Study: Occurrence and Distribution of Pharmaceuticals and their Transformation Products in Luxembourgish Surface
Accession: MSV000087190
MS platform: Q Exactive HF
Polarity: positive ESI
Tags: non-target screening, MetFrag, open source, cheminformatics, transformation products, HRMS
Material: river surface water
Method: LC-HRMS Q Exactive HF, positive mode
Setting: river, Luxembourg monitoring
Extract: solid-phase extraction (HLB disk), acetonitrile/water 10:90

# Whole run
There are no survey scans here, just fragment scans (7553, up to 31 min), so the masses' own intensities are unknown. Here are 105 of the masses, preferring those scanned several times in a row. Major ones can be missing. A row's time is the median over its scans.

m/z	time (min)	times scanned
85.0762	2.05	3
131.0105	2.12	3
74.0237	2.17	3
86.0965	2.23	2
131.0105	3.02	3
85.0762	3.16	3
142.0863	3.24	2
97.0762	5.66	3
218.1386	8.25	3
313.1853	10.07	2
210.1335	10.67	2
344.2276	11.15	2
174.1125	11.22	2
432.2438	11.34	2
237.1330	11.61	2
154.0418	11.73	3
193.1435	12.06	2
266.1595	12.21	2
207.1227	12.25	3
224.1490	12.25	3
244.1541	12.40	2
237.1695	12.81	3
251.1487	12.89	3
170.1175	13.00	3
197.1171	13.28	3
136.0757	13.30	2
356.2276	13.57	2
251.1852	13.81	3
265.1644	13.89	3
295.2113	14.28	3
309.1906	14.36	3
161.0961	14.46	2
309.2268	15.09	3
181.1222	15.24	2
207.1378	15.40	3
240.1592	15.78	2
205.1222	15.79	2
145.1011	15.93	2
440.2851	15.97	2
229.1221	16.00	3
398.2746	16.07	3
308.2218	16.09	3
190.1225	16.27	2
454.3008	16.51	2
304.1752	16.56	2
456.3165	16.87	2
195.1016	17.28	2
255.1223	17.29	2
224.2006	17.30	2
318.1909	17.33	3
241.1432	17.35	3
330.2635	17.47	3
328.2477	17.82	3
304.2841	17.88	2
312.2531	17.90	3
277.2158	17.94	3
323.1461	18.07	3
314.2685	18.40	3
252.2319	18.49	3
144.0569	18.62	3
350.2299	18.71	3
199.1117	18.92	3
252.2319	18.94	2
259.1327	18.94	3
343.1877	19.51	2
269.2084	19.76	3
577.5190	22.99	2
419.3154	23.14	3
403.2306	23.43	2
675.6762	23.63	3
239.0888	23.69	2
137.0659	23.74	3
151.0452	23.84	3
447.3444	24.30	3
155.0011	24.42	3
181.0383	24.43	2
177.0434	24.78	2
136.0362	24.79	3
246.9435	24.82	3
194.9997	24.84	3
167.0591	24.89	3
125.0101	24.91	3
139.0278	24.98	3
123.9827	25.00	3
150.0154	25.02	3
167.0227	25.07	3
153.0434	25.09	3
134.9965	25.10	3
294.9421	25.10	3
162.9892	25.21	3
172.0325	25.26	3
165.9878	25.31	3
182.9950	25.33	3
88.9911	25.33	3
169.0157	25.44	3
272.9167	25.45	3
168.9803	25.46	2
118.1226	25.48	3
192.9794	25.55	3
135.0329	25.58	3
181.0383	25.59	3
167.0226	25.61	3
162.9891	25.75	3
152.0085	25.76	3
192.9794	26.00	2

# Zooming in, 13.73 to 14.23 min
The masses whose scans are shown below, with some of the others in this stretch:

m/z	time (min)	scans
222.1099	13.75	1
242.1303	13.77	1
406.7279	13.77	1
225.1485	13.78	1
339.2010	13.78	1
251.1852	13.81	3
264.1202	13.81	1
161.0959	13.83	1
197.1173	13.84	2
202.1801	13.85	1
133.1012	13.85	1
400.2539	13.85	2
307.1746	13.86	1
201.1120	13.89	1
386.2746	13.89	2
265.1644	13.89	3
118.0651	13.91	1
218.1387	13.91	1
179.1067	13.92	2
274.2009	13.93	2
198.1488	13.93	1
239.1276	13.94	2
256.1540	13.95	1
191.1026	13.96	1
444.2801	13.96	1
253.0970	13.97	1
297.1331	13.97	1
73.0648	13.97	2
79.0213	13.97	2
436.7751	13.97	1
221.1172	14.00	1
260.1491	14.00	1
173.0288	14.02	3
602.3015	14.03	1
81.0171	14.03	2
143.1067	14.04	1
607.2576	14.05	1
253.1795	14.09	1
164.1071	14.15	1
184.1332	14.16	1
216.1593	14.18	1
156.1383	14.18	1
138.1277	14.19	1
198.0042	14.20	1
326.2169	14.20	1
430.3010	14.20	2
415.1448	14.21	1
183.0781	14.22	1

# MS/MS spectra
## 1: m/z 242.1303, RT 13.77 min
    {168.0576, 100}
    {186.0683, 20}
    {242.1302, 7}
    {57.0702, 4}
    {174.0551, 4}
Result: C13H20ClNO, seen as [M+H]+; assigned to threo-Dihydrobupropion, CC(NC(C)(C)C)C(O)c1cccc(Cl)c1. Class: Benzene and substituted derivatives.
Annotated peaks:
168.0576: C9H11ClN+ (loss of C4H10O)
186.0683: C9H13ClNO+ from *NC(C)C(O)c1cccc(Cl)c1
242.1302: precursor
Structure candidates for C13H20ClNO [M+H]+, most likely first:
threo-Dihydrobupropion, CC(NC(C)(C)C)C(O)c1cccc(Cl)c1: 0.97
none of these: 0.03

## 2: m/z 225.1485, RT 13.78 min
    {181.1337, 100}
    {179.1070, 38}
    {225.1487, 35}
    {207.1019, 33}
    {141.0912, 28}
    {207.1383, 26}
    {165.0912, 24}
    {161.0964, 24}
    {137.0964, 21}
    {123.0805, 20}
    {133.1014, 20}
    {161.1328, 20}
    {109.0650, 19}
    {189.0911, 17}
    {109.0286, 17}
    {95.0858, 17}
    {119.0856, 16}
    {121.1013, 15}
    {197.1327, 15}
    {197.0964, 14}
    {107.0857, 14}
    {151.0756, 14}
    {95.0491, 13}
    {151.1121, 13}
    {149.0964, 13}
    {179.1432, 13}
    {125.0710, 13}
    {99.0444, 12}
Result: Likely formula C13H20O3 ([M+H]+, ion C13H21O3+).
Annotated peaks:
95.0491: C6H7O+
95.0858: C7H11+
99.0444: C5H7O2+
107.0857: C8H11+
109.0286: C6H5O2+
109.0650: C7H9O+
119.0856: C9H11+
121.1013: C9H13+
123.0805: C8H11O+
133.1014: C10H13+ (loss of C3H8O3)
137.0964: C9H13O+ (loss of C4H8O2)
141.0912: C8H13O2+ (loss of C5H8O)
149.0964: C10H13O+ (loss of C3H8O2)
151.0756: C9H11O2+ (loss of C4H10O)
151.1121: C10H15O+ (loss of C3H6O2)
161.0964: C11H13O+
161.1328: C12H17+ (loss of CH2O2 + H2O)
165.0912: C10H13O2+ (loss of C3H8O)
179.1070: C11H15O2+ (loss of C2H6O)
179.1432: C12H19O+ (loss of CH2O2)
207.1383: C13H19O2+ (loss of H2O)
225.1487: precursor

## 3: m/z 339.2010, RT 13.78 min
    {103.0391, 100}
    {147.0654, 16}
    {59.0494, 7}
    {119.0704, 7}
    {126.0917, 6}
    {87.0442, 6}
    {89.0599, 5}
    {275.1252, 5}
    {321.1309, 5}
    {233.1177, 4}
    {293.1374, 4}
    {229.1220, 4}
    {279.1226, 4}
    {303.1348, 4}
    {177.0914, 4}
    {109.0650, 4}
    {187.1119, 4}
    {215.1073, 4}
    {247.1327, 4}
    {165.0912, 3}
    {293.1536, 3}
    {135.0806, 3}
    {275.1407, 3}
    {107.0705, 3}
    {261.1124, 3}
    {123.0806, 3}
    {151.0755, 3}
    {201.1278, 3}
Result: Likely formula C15H30O8 ([M+H]+, ion C15H31O8+).
Annotated peaks:
59.0494: C3H7O+
87.0442: C4H7O2+
89.0599: C4H9O2+
103.0391: C4H7O3+
119.0704: C5H11O3+
147.0654: C6H11O4+

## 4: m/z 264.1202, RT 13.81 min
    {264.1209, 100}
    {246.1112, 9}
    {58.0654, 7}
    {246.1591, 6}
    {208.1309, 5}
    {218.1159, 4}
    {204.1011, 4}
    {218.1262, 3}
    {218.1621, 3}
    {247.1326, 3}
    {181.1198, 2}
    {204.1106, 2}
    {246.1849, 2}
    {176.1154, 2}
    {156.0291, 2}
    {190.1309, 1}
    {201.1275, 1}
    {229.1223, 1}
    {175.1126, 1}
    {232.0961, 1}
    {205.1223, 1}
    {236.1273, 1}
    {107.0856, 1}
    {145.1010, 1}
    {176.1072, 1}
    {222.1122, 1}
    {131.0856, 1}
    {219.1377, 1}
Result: [M+Na]+ of C12H19NO4, probably 3-oxo-C8-homoserine lactone, CCCCCC(=O)CC(=O)NC1CCOC1=O. Class: Carboxylic acids and derivatives.
Annotated peaks:
58.0654: C3H8N+
107.0856: C8H11+
131.0856: C10H11+
145.1010: C11H13+
156.0291: C6H6NO4+
175.1126: C12H15O+
176.1072: C11H14NO+
181.1198: C9H18NaO2+ (loss of C3HNO2)
208.1309: C10H19NNaO2+ (loss of C2O2)
218.1159: C11H17NNaO2+ (loss of CH2O2)
222.1122: C12H16NO3+
236.1273: C11H19NNaO3+ (loss of CO)
246.1112: C12H17NNaO3+ (loss of H2O)
264.1209: precursor
Structure candidates for C12H19NO4 [M+Na]+, most likely first:
3-oxo-C8-homoserine lactone, CCCCCC(=O)CC(=O)NC1CCOC1=O: 0.82
none of these: 0.18

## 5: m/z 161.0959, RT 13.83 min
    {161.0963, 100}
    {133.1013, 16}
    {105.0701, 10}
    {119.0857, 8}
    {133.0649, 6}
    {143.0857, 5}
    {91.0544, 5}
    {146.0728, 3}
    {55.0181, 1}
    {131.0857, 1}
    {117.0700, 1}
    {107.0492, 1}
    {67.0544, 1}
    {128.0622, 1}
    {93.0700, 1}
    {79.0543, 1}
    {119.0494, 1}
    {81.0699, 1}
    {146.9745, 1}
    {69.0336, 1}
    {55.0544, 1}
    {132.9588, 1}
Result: Composition C11H13O+; not identified further.
Annotated peaks:
55.0181: C3H3O+
67.0544: C5H7+ (loss of C6H6O)
69.0336: C4H5O+ (loss of C7H8)
79.0543: C6H7+ (loss of C5H6O)
81.0699: C6H9+ (loss of C5H4O)
91.0544: C7H7+ (loss of C4H6O)
93.0700: C7H9+ (loss of C4H4O)
105.0701: C8H9+ (loss of C3H4O)
107.0492: C7H7O+ (loss of C4H6)
117.0700: C9H9+ (loss of C2H4O)
119.0494: C8H7O+ (loss of C3H6)
119.0857: C9H11+ (loss of C2H2O)
131.0857: C10H11+ (loss of CH2O)
133.0649: C9H9O+ (loss of C2H4)
133.1013: C10H13+ (loss of CO)
143.0857: C11H11+ (loss of H2O)
146.0728: C10H10O+•
161.0963: precursor

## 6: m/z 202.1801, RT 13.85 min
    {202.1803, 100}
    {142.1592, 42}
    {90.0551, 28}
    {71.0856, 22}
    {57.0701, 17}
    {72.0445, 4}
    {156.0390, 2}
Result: Likely formula C11H23NO2 ([M+H]+, ion C11H24NO2+). Class: Carboxylic acids and derivatives.
Annotated peaks:
57.0701: C4H9+
71.0856: C5H11+
72.0445: C3H6NO+
90.0551: C3H8NO2+
142.1592: C9H20N+ (loss of C2H4O2)
202.1803: precursor

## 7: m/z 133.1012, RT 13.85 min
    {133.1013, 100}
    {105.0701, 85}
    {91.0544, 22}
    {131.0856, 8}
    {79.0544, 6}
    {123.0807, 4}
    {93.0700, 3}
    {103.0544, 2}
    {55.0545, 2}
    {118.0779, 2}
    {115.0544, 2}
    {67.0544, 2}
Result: Composition C10H13+; not identified further.
Annotated peaks:
79.0544: C6H7+ (loss of C4H6)
91.0544: C7H7+ (loss of C3H6)
105.0701: C8H9+ (loss of C2H4)
133.1013: precursor

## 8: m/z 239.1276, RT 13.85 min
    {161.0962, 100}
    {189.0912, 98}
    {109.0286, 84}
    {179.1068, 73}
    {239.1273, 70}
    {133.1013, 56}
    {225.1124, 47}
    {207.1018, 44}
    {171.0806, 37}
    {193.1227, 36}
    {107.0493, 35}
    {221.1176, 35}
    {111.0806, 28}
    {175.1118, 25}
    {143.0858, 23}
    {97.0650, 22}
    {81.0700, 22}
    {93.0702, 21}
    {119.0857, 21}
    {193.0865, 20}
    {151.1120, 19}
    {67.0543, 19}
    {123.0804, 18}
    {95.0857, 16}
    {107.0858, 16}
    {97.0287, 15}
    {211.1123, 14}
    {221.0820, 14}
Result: Likely formula C13H18O4 ([M+H]+, ion C13H19O4+).
Annotated peaks:
67.0543: C5H7+
81.0700: C6H9+
93.0702: C7H9+
95.0857: C7H11+
97.0287: C5H5O2+
97.0650: C6H9O+
107.0493: C7H7O+
107.0858: C8H11+
109.0286: C6H5O2+
111.0806: C7H11O+
119.0857: C9H11+
123.0804: C8H11O+
133.1013: C10H13+
143.0858: C11H11+
151.1120: C10H15O+ (loss of C3H4O3)
161.0962: C11H13O+ (loss of C2H6O3)
171.0806: C12H11O+
175.1118: C12H15O+ (loss of CH2O2 + H2O)
179.1068: C11H15O2+ (loss of C2H4O2)
189.0912: C12H13O2+
193.0865: C11H13O3+ (loss of C2H6O)
193.1227: C12H17O2+ (loss of CH2O2)
207.1018: C12H15O3+ (loss of CH4O)
221.1176: C13H17O3+ (loss of H2O)
225.1124: C12H17O4+ (loss of CH2)
239.1273: precursor

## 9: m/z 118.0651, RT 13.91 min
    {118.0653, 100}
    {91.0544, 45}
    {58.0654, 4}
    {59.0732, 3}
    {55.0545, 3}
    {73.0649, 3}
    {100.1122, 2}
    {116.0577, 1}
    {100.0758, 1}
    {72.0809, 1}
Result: Composition C8H8N+; not identified further. Class: Indoles and derivatives.
Annotated peaks:
91.0544: C7H7+ (loss of HCN)
118.0653: precursor

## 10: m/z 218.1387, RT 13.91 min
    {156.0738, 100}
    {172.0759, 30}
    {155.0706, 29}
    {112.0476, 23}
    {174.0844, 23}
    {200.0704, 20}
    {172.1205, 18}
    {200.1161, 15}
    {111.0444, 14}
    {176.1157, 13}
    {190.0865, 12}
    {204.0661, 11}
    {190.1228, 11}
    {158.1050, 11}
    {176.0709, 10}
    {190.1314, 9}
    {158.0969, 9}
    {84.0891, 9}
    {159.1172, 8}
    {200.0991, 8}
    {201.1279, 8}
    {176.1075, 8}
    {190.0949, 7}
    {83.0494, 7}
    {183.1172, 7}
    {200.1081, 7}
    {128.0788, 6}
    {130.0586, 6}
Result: Best ion formula, uncertain: C10H20NO4+. Another ion of the same compound would help confirm this.

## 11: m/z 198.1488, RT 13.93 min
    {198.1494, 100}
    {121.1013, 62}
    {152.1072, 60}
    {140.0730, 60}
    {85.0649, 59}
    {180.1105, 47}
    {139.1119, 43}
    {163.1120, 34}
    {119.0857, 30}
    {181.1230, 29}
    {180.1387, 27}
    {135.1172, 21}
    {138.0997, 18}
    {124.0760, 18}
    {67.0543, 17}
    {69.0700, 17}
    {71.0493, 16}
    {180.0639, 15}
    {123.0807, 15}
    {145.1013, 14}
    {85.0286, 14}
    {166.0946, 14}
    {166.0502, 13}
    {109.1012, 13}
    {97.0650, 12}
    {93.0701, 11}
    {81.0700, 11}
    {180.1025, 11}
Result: Composition C11H20NO2+; not identified further.
Annotated peaks:
67.0543: C5H7+
69.0700: C5H9+
71.0493: C4H7O+
81.0700: C6H9+
85.0286: C4H5O2+
85.0649: C5H9O+
93.0701: C7H9+
97.0650: C6H9O+
109.1012: C8H13+ (loss of C3H7NO2)
119.0857: C9H11+
121.1013: C9H13+ (loss of C2H7NO2)
123.0807: C8H11O+ (loss of C3H9NO)
124.0760: C7H10NO+ (loss of C4H10O)
135.1172: C10H15+ (loss of CH5NO2)
139.1119: C9H15O+ (loss of C2H5NO)
145.1013: C11H13+ (loss of 2 H2O + NH3)
152.1072: C9H14NO+ (loss of C2H6O)
163.1120: C11H15O+ (loss of H2O + NH3)
180.1387: C11H18NO+ (loss of H2O)
181.1230: C11H17O2+ (loss of NH3)
198.1494: precursor

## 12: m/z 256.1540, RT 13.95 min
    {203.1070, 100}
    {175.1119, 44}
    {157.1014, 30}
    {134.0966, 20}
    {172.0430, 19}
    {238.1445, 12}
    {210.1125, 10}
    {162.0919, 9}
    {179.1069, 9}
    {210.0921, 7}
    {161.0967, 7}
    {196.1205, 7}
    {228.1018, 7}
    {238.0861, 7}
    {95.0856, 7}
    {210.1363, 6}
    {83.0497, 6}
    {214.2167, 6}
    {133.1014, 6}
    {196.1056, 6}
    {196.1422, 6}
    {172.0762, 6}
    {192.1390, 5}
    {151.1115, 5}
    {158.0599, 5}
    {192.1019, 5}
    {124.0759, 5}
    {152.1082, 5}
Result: Composition C13H22NO4+; not identified further.
Annotated peaks:
83.0497: C5H7O+
95.0856: C7H11+
124.0759: C7H10NO+
133.1014: C10H13+
134.0966: C9H12N+
151.1115: C10H15O+
157.1014: C12H13+
158.0599: C10H8NO+
161.0967: C11H13O+
162.0919: C10H12NO+
172.0762: C11H10NO+
175.1119: C12H15O+
179.1069: C11H15O2+ (loss of C2H7NO2)
192.1019: C11H14NO2+
192.1390: C12H18NO+ (loss of CH2O2 + H2O)
203.1070: C13H15O2+ (loss of 2 H2O + NH3)
210.1125: C11H16NO3+ (loss of C2H6O)
238.1445: C13H20NO3+ (loss of H2O)

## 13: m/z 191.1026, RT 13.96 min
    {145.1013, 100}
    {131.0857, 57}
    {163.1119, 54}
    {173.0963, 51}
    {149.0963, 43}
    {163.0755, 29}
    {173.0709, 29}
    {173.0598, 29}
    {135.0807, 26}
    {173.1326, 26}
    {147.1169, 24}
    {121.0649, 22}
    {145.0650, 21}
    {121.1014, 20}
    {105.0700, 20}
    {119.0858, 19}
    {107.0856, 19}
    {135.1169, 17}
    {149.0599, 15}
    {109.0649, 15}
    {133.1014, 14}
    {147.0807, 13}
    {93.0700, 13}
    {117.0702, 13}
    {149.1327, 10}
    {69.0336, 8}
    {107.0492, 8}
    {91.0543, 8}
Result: Best ion formula, uncertain: C7H15N2O4+. Another ion of the same compound would help confirm this.

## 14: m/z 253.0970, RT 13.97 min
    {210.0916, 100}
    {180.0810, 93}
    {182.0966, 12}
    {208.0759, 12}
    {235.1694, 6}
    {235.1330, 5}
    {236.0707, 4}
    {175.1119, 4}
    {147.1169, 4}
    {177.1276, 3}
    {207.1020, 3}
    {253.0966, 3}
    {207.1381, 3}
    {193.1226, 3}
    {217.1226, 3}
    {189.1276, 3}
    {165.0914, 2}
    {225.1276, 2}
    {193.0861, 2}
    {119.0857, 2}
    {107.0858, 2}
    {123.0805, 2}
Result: Likely formula C15H12N2O2 ([M+H]+, ion C15H13N2O2+).
Annotated peaks:
180.0810: C13H10N+ (loss of C2H3NO2)
182.0966: C13H12N+ (loss of C2HNO2)
208.0759: C14H10NO+ (loss of CH3NO)
210.0916: C14H12NO+ (loss of HNCO)
236.0707: C15H10NO2+ (loss of NH3)
253.0966: precursor
Structure candidates for C15H12N2O2 [M+H]+, most likely first:
Oxcarbazepine, NC(=O)N1c2ccccc2CC(=O)c2ccccc21: 0.21
Carbamazepine-10,11-epoxide, NC(=O)N1c2ccccc2C2OC2c2ccccc21: 0.07
NC(=O)N1C2=CC3OC3C=C2C=Cc2ccccc21: 0.05
none of these: 0.67

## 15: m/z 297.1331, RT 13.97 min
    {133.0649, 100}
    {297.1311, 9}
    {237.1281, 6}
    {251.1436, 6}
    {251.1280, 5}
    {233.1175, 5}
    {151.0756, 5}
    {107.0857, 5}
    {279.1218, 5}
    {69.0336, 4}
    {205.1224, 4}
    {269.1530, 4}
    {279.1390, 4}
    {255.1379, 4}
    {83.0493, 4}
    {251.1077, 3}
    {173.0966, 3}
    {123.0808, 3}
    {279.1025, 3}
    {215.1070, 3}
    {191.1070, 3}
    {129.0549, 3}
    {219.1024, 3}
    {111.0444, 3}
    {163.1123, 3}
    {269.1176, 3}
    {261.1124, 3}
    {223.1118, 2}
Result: Likely formula C15H20O6 ([M+H]+, ion C15H21O6+).
Annotated peaks:
69.0336: C4H5O+
107.0857: C8H11+
133.0649: C9H9O+
151.0756: C9H11O2+
205.1224: C13H17O2+ (loss of C2H4O4)
233.1175: C14H17O3+ (loss of CH2O2 + H2O)
251.1280: C14H19O4+ (loss of CH2O2)
279.1218: C15H19O5+ (loss of H2O)
297.1311: precursor

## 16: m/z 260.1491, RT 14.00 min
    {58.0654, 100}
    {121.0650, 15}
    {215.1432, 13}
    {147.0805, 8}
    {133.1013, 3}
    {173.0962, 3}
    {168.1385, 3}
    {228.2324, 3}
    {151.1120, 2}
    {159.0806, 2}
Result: Best ion formula, uncertain: C12H22NO5+.
Annotated peaks:
58.0654: C3H8N+
121.0650: C8H9O+
147.0805: C10H11O+

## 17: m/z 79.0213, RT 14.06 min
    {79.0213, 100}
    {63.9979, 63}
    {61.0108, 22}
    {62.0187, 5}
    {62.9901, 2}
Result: C2H6OS, seen as [M+H]+; assigned to Dimethyl sulfoxide, C[S+](C)[O-].
Annotated peaks:
61.0108: C2H5S+ (loss of H2O)
79.0213: precursor
Structure candidates for C2H6OS [M+H]+, most likely first:
Dimethyl sulfoxide, C[S+](C)[O-]: 0.90
none of these: 0.10

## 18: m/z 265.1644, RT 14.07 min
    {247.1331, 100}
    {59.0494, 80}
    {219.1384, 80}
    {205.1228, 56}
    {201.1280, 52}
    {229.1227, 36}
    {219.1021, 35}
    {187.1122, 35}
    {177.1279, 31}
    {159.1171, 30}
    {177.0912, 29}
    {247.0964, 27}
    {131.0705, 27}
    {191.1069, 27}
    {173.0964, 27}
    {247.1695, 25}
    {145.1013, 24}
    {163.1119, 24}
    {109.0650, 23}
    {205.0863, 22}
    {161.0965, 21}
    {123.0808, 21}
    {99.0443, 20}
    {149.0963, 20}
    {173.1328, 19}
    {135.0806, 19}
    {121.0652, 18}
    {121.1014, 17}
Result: By mass alone: 131.0705 C6H11O3+, 123.0808 C8H11O+, 121.0652 C8H9O+, 59.0494 C3H7O+.

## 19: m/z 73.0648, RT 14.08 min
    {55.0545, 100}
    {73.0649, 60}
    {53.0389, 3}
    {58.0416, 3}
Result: Likely formula C4H8O ([M+H]+, ion C4H9O+). Class: Organooxygen compounds.
Annotated peaks:
55.0545: C4H7+ (loss of H2O)
73.0649: precursor
Structure candidates for C4H8O [M+H]+, most likely first:
Butanone, CCC(C)=O: 0.47
2-methylpropanal, CC(C)C=O: 0.11
none of these: 0.42

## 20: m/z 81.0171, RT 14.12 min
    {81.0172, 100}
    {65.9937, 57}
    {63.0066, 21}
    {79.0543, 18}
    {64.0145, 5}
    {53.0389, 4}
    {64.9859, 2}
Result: Mass differences fit H2O to 63.0066.

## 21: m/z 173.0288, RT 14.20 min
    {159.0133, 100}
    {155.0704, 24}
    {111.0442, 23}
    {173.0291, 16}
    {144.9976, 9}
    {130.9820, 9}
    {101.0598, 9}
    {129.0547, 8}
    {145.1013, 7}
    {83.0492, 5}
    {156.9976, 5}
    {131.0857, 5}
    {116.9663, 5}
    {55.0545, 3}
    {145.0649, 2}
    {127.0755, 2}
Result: By mass alone: 101.0598 C5H9O2+.

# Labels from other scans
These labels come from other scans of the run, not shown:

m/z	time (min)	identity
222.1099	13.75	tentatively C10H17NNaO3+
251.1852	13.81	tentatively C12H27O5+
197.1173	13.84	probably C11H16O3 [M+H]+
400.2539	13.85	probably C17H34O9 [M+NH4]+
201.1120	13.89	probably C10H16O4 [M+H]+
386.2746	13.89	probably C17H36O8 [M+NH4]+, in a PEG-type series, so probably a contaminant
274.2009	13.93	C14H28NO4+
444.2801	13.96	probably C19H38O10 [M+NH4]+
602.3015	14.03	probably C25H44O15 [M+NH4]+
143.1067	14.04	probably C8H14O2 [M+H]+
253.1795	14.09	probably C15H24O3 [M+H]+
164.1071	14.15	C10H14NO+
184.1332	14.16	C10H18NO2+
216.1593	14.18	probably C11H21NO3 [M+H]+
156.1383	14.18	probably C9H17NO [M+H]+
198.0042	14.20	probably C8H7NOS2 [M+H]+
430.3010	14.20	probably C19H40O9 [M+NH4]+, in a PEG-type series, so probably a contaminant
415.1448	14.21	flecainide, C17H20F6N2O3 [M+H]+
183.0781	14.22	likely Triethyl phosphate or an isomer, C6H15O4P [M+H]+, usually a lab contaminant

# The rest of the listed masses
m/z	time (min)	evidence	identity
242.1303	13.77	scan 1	threo-Dihydrobupropion, C13H20ClNO [M+H]+
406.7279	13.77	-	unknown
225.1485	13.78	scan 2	probably C13H20O3 [M+H]+
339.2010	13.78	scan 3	probably C15H30O8 [M+H]+
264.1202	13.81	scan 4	likely 3-oxo-C8-homoserine lactone, C12H19NO4 [M+Na]+
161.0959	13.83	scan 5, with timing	probably [M+H-2H2O]+ of the molecule that gives 197.1173 (C11H16O3)
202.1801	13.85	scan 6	probably C11H23NO2 [M+H]+
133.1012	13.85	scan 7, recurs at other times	C10H13+ (perhaps background, or a peak's tail)
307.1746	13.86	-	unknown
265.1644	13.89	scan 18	unknown
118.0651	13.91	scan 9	C8H8N+
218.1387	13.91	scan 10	tentatively C10H20NO4+
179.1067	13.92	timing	probably [M+H-H2O]+ of the molecule that gives 197.1173 (C11H16O3)
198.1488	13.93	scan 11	C11H20NO2+
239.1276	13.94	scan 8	probably C13H18O4 [M+H]+
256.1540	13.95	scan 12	C13H22NO4+
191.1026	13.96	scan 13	tentatively C7H15N2O4+
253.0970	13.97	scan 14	probably C15H12N2O2 [M+H]+
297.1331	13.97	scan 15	probably C15H20O6 [M+H]+
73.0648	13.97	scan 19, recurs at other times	probably C4H8O [M+H]+ (perhaps background, or a peak's tail)
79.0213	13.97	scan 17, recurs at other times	Dimethyl sulfoxide, C2H6OS [M+H]+, usually a lab contaminant (perhaps background, or a peak's tail)
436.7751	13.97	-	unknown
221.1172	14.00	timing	probably [M+H-H2O]+ of the molecule that gives 239.1276 (C13H18O4)
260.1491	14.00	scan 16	tentatively C12H22NO5+
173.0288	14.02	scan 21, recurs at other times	unknown (perhaps background, or a peak's tail)
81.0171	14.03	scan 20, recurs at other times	unknown (perhaps background, or a peak's tail)
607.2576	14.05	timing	probably [M+Na]+ of the molecule that gives 602.3015 (C25H44O15)
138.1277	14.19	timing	probably [M+H-H2O]+ of the molecule that gives 156.1383 (C9H17NO)
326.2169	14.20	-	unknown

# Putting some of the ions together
- At 13.84 min, 3 masses probably come from one molecule, C11H16O3: 197.1173 [M+H]+, 179.1067 [M+H-H2O]+ and 161.0959 [M+H-2H2O]+.
- At 13.94 min, 2 masses probably come from one molecule, C13H18O4: 239.1276 [M+H]+ and 221.1172 [M+H-H2O]+.
- At 14.03 min, 2 masses probably come from one molecule, C25H44O15: 602.3015 [M+NH4]+ and 607.2576 [M+Na]+.
- At 14.18 min, 2 masses probably come from one molecule, C9H17NO: 156.1383 [M+H]+ and 138.1277 [M+H-H2O]+.